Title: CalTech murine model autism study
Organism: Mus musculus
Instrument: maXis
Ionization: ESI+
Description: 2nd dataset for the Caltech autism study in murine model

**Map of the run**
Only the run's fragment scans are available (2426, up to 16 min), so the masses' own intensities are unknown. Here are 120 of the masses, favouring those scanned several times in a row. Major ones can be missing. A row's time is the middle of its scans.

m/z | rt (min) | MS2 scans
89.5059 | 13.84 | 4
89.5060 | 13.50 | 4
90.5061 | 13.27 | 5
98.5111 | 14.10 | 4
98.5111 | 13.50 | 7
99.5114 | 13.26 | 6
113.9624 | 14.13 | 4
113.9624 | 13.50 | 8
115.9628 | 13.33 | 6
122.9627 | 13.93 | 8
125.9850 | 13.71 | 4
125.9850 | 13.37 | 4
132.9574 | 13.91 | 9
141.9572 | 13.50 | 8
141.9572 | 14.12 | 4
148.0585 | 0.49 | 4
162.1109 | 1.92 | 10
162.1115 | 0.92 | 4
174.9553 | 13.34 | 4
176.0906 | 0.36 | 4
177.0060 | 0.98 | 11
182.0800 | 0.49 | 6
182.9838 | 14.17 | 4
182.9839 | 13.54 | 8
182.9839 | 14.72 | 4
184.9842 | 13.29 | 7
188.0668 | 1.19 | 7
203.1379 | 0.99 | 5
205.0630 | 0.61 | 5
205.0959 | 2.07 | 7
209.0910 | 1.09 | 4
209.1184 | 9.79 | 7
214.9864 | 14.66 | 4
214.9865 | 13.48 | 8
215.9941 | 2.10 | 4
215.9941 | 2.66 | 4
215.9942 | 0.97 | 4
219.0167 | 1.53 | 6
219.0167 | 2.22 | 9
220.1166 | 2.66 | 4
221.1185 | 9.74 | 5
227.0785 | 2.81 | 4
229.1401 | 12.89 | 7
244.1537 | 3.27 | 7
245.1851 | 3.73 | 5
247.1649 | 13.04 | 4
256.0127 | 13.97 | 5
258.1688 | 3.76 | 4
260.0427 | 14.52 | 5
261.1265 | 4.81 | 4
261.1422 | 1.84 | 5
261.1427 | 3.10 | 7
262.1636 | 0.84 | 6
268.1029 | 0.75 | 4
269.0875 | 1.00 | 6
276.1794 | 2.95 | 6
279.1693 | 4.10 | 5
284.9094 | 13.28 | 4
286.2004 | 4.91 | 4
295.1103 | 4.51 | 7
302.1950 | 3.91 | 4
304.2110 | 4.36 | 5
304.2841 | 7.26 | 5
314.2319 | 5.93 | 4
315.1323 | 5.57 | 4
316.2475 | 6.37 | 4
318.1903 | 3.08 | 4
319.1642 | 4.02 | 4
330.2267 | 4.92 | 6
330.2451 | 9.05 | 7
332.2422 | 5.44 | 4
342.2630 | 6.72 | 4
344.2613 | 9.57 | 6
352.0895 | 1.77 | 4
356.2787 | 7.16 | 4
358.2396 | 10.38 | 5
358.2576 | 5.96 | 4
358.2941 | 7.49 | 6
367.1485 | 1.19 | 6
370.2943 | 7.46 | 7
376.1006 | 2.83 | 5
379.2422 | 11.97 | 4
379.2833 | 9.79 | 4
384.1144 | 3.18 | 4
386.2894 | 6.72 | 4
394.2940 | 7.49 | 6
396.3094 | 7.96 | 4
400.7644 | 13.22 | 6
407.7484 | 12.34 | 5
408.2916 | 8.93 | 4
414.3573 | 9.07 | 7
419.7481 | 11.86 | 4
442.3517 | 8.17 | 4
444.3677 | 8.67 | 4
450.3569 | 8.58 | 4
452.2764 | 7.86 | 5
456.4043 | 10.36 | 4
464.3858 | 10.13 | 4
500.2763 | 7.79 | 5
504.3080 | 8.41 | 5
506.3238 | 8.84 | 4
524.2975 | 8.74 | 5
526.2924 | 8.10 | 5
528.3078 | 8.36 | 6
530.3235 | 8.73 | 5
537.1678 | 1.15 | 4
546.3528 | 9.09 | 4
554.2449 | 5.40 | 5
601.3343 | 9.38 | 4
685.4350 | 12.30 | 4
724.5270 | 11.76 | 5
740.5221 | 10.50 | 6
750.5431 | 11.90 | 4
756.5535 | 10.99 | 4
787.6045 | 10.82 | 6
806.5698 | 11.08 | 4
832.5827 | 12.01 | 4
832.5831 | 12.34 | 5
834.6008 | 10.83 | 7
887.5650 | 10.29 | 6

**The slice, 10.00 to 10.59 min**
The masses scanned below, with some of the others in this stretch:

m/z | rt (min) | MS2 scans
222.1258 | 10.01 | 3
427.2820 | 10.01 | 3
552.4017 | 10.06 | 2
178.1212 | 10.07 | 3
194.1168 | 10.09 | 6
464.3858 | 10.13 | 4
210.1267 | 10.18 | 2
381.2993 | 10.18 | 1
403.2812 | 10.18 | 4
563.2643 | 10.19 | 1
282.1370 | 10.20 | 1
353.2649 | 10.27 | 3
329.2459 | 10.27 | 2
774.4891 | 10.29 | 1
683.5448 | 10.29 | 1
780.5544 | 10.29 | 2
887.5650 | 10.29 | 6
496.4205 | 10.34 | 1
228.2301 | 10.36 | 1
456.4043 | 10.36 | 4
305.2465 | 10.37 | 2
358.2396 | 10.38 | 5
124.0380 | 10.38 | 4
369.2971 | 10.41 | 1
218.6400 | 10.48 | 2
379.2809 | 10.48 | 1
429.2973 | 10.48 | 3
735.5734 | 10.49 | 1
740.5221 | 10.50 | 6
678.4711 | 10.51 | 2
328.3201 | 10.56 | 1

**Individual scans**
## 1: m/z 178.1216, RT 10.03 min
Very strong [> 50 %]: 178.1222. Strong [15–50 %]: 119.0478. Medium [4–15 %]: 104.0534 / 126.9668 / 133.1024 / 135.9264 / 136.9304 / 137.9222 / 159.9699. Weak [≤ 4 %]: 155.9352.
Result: Precursor loses C3H9N to 119.0478. Ion formula probably C11H16NO+.

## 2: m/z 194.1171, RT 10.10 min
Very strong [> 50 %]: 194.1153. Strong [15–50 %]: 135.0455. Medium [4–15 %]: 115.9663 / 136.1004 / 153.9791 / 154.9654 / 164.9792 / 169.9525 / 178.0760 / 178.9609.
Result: Ion formula probably C11H16NO2+.

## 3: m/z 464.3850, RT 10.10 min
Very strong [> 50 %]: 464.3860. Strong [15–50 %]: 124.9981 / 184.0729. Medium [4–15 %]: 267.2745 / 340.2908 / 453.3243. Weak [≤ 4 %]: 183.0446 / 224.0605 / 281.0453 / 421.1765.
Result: Assigned ions: 184.0729 C5H15NO4P+, 124.9981 C2H6O4P+. Ion formula probably C25H55NO4P+.

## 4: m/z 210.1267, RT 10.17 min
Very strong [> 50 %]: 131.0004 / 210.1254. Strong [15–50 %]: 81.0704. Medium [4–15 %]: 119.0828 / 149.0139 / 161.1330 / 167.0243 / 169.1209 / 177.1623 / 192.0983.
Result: By mass alone: 81.0704 C6H9+.

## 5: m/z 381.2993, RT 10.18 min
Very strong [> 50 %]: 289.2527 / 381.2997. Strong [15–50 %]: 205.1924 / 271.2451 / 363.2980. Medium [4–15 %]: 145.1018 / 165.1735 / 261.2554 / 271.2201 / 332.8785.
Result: Peaks explained: 289.2527 C20H33O+, 261.2554 C19H33+, 205.1924 C15H25+. Ion formula probably C23H41O4+.

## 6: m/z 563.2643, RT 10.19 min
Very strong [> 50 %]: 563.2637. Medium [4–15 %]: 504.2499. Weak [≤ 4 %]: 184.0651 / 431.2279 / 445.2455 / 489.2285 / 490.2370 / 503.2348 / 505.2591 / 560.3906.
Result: Fragment formulas: 505.2591 C32H33N4O2+, 490.2370 C33H32NO3+, 489.2285 C31H29N4O2+, 431.2279 C27H31N2O3+. Ion formula probably C34H35N4O4+.

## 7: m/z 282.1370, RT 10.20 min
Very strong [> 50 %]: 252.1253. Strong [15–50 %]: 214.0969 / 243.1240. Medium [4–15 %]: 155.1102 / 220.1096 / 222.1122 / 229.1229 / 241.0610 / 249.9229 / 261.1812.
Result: Precursor loses CH2O to 252.1253.

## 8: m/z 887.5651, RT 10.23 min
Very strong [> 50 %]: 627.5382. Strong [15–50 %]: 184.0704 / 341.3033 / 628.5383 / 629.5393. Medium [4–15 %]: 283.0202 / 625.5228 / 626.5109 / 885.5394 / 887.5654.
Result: Ion formula probably C47H84O13P+.

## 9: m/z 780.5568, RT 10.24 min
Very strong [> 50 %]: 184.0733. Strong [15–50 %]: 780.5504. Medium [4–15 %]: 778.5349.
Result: Likely formula C44H78NO8P ([M+H]+, ion C44H79NO8P+).

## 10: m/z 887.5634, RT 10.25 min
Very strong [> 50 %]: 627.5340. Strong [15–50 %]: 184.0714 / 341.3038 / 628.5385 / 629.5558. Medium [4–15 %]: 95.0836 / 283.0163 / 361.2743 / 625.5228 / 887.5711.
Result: Probably PI 38:4, C47H83O13P, as [M+H]+.

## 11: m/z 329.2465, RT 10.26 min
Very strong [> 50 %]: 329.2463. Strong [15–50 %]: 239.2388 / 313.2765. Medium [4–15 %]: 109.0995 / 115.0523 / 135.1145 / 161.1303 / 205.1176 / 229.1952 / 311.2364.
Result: Precursor loses H2O to 311.2364. Peaks explained: 311.2364 C22H31O+, 229.1952 C17H25+, 161.1303 C12H17+, 115.0523 C9H7+, 109.0995 C8H13+. Ion formula C22H33O2+; adduct and structure open.

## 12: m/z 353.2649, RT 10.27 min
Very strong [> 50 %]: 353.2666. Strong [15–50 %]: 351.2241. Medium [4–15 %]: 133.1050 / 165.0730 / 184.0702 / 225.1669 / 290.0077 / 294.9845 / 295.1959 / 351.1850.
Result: Ion formula C19H38NaO4+; adduct and structure open. Another ion of the same compound would help confirm this.

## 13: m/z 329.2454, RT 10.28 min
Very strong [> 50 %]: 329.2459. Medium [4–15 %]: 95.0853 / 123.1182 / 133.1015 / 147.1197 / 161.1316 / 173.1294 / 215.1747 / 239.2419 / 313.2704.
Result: Assigned ions: 161.1316 C12H17+, 133.1015 C10H13+. Ion formula probably C22H33O2+.

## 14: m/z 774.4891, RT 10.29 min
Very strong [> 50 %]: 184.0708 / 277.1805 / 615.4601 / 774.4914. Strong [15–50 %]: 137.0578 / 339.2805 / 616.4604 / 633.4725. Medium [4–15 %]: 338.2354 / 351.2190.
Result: Assigned product ions: 184.0708 C5H15NO4P+, 137.0578 C8H9O2+. Ion formula probably C40H73NO11P+.

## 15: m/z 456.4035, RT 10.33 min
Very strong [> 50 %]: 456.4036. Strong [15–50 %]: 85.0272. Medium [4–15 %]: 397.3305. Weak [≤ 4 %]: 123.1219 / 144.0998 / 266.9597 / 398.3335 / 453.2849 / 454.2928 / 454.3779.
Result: Assigned ions: 397.3305 C24H45O4+, 144.0998 C7H14NO2+, 85.0272 C4H5O2+. Fragments are those of a acylcarnitine. Mass fits CAR 20:0, C27H53NO4, as [M+H]+.

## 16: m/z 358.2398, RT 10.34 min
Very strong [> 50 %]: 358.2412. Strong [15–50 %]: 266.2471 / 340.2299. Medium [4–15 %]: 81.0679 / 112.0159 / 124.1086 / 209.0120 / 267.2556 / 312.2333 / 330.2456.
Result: Precursor loses H2O to 340.2299, CO to 330.2456, CH2O2 to 312.2333. Formula candidates: C19H36NO3S+, score 0.68. If right, neutral C19H35NO3S, [M+H]+. Under C19H36NO3S+: peaks explained: 340.2299 C19H34NO2S+, 330.2456 C18H36NO2S+, 266.2471 C17H32NO+.

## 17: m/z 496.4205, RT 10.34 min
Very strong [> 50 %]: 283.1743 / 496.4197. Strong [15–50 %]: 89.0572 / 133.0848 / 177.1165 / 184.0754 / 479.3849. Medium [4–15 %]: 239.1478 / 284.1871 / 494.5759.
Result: Likely formula C26H54O7 ([M+NH4]+, ion C26H58NO7+).

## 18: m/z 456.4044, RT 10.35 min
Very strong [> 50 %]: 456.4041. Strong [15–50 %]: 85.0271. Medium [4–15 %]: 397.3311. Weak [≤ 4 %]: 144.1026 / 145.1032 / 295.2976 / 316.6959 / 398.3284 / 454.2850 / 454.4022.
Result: Precursor loses C3H9N to 397.3311. Ion formula C27H54NO4+; adduct and structure open. Class: Fatty Acyls. This scan alone may not settle the call.

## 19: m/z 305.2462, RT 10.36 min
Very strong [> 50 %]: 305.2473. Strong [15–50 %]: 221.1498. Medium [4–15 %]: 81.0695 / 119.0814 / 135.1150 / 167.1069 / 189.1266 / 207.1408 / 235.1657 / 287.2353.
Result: Precursor loses H2O to 287.2353. Assigned product ions: 287.2353 C20H31O+, 189.1266 C13H17O+, 135.1150 C10H15+, 81.0695 C6H9+. Ion formula C20H33O2+; adduct and structure open.

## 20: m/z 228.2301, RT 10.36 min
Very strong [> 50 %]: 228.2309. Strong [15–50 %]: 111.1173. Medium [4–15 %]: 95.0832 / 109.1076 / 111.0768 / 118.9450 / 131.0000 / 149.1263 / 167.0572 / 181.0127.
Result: No annotation.

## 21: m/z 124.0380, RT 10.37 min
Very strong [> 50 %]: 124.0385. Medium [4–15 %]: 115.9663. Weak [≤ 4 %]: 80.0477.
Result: Precursor loses CO2 to 80.0477. Ion formula probably C6H6NO2+. This scan alone may not settle the call.

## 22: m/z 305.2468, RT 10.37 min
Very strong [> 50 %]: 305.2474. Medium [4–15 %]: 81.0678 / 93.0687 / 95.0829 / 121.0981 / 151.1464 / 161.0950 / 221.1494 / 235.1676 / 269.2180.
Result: Fragment formulas: 161.0950 C11H13O+, 93.0687 C7H9+. Ion formula C20H33O2+; adduct and structure open.

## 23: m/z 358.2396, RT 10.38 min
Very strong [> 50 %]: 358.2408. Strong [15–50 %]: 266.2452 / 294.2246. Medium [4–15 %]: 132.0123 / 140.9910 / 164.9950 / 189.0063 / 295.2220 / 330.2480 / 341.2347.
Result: Formula candidates: C19H36NO3S+, score 0.38.

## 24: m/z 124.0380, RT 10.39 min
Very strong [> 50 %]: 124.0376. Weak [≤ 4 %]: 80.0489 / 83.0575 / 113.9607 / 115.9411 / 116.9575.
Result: Precursor loses CO2 to 80.0489. Ion formula probably C6H6NO2+. This scan alone may not settle the call.

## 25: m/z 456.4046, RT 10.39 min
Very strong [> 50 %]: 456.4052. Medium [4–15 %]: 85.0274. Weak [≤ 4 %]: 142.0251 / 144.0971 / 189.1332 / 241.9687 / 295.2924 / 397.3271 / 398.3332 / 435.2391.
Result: Ion formula C27H54NO4+; adduct and structure open. This scan alone may not settle the call.

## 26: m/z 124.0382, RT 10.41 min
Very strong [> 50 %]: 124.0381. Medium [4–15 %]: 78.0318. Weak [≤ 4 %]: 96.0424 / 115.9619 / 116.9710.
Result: Precursor loses CO to 96.0424, CH2O2 to 78.0318. Ion formula C6H6NO2+; adduct and structure open. This scan alone may not settle the call.

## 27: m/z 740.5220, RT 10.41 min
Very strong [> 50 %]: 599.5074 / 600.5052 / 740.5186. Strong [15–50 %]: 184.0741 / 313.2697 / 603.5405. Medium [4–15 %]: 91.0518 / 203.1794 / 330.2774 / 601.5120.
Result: Fragments: 600.5052 C35H71NO4P+, 313.2697 C19H37O3+, 203.1794 C15H23+. Ion formula C41H75NO8P+; adduct and structure open. Class: Glycerophospholipids.

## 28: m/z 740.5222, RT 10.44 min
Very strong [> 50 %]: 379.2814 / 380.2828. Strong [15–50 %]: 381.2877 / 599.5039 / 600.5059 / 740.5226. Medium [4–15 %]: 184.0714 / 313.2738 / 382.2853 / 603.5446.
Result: Precursor loses C2H8NO4P to 599.5039. Assigned product ions: 599.5039 C39H67O4+, 379.2814 C23H39O4+, 184.0714 C5H15NO4P+. Ion formula probably C41H75NO8P+.

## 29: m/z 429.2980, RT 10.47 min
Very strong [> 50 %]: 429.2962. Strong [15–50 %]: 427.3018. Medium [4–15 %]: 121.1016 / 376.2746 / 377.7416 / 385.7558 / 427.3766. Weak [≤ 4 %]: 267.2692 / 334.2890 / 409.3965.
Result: By mass alone: 121.1016 C9H13+.

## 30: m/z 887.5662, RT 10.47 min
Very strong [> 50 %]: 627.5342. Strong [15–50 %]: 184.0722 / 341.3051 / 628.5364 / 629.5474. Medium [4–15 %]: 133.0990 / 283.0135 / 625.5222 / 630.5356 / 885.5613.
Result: Peaks explained: 629.5474 C41H73O4+, 627.5342 C41H71O4+, 341.3051 C21H41O3+. A weak lead: PI 38:4, C47H83O13P, [M+H]+.

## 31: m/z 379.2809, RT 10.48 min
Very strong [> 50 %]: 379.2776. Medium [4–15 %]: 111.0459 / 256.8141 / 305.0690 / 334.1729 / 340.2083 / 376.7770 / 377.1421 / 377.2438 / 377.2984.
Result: Ion formula C21H40NaO4+; adduct and structure open. Another ion of the same compound would help confirm this.

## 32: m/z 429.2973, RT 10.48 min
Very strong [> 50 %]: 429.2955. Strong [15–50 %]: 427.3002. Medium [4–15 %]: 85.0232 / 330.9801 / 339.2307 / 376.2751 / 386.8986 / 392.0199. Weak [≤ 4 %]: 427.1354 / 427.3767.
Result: Unassigned.

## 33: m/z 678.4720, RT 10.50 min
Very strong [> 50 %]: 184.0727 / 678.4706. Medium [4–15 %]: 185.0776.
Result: Ion formula C35H69NO9P+; adduct and structure open. Class: Glycerophospholipids. This scan alone may not settle the call.

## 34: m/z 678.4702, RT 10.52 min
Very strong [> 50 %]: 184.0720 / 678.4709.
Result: Likely formula C35H68NO9P ([M+H]+, ion C35H69NO9P+). Class: Glycerophospholipids. This scan alone may not settle the call.

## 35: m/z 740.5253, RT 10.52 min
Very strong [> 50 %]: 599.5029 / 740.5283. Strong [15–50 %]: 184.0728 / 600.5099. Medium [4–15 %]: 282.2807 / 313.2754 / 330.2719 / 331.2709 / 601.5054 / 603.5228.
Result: Precursor loses C2H8NO4P to 599.5029. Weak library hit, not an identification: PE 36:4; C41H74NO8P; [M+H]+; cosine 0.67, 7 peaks.

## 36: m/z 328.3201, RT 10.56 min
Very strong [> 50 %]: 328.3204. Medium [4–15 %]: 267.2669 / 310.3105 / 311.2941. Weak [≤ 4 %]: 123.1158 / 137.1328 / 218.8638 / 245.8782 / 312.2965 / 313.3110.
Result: Precursor loses NH3 to 311.2941. Assigned ions: 311.2941 C20H39O2+, 310.3105 C20H40NO+, 267.2669 C18H35O+, 123.1158 C9H15+. Tentatively NAE 18:0, CCCCCCCCCCCCCCCCCC(=O)NCCO or a related isomer (C20H41NO2, [M+H]+). Class: Organonitrogen compounds.

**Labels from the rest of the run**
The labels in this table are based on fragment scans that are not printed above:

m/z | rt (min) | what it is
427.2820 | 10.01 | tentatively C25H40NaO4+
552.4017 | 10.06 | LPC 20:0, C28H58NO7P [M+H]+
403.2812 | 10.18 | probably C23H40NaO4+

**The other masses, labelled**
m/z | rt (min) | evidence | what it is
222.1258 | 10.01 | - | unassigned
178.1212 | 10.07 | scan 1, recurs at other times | tentatively C11H16NO+ (perhaps background, or a peak's tail)
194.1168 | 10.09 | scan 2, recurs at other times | tentatively C11H16NO2+ (perhaps background, or a peak's tail)
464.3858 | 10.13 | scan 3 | tentatively C25H55NO4P+
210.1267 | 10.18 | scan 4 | unassigned
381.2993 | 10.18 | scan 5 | tentatively C23H41O4+
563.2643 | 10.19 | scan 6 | tentatively C34H35N4O4+
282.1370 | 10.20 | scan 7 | unassigned
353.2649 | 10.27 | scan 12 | probably C19H38NaO4+
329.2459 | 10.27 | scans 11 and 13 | probably C22H33O2+
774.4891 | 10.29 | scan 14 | tentatively C40H73NO11P+
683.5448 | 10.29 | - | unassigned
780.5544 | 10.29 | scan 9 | probably C44H78NO8P [M+H]+
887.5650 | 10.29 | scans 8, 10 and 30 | likely PI 38:4, C47H83O13P [M+H]+
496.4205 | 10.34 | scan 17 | probably C26H54O7 [M+NH4]+
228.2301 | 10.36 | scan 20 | unassigned
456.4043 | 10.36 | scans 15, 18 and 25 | CAR 20:0, C27H53NO4 [M+H]+
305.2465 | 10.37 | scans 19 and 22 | probably C20H33O2+
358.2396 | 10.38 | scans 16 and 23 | unassigned
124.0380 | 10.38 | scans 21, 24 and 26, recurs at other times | tentatively C6H6NO2+ (perhaps background, or a peak's tail)
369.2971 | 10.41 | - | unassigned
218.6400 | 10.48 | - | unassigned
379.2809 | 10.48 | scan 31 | probably C21H40NaO4+
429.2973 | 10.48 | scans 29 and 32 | unassigned
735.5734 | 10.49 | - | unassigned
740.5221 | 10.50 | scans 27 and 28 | C41H75NO8P+
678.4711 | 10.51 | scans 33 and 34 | probably C35H68NO9P [M+H]+
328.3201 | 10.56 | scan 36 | tentatively NAE 18:0 or an isomer, C20H41NO2 [M+H]+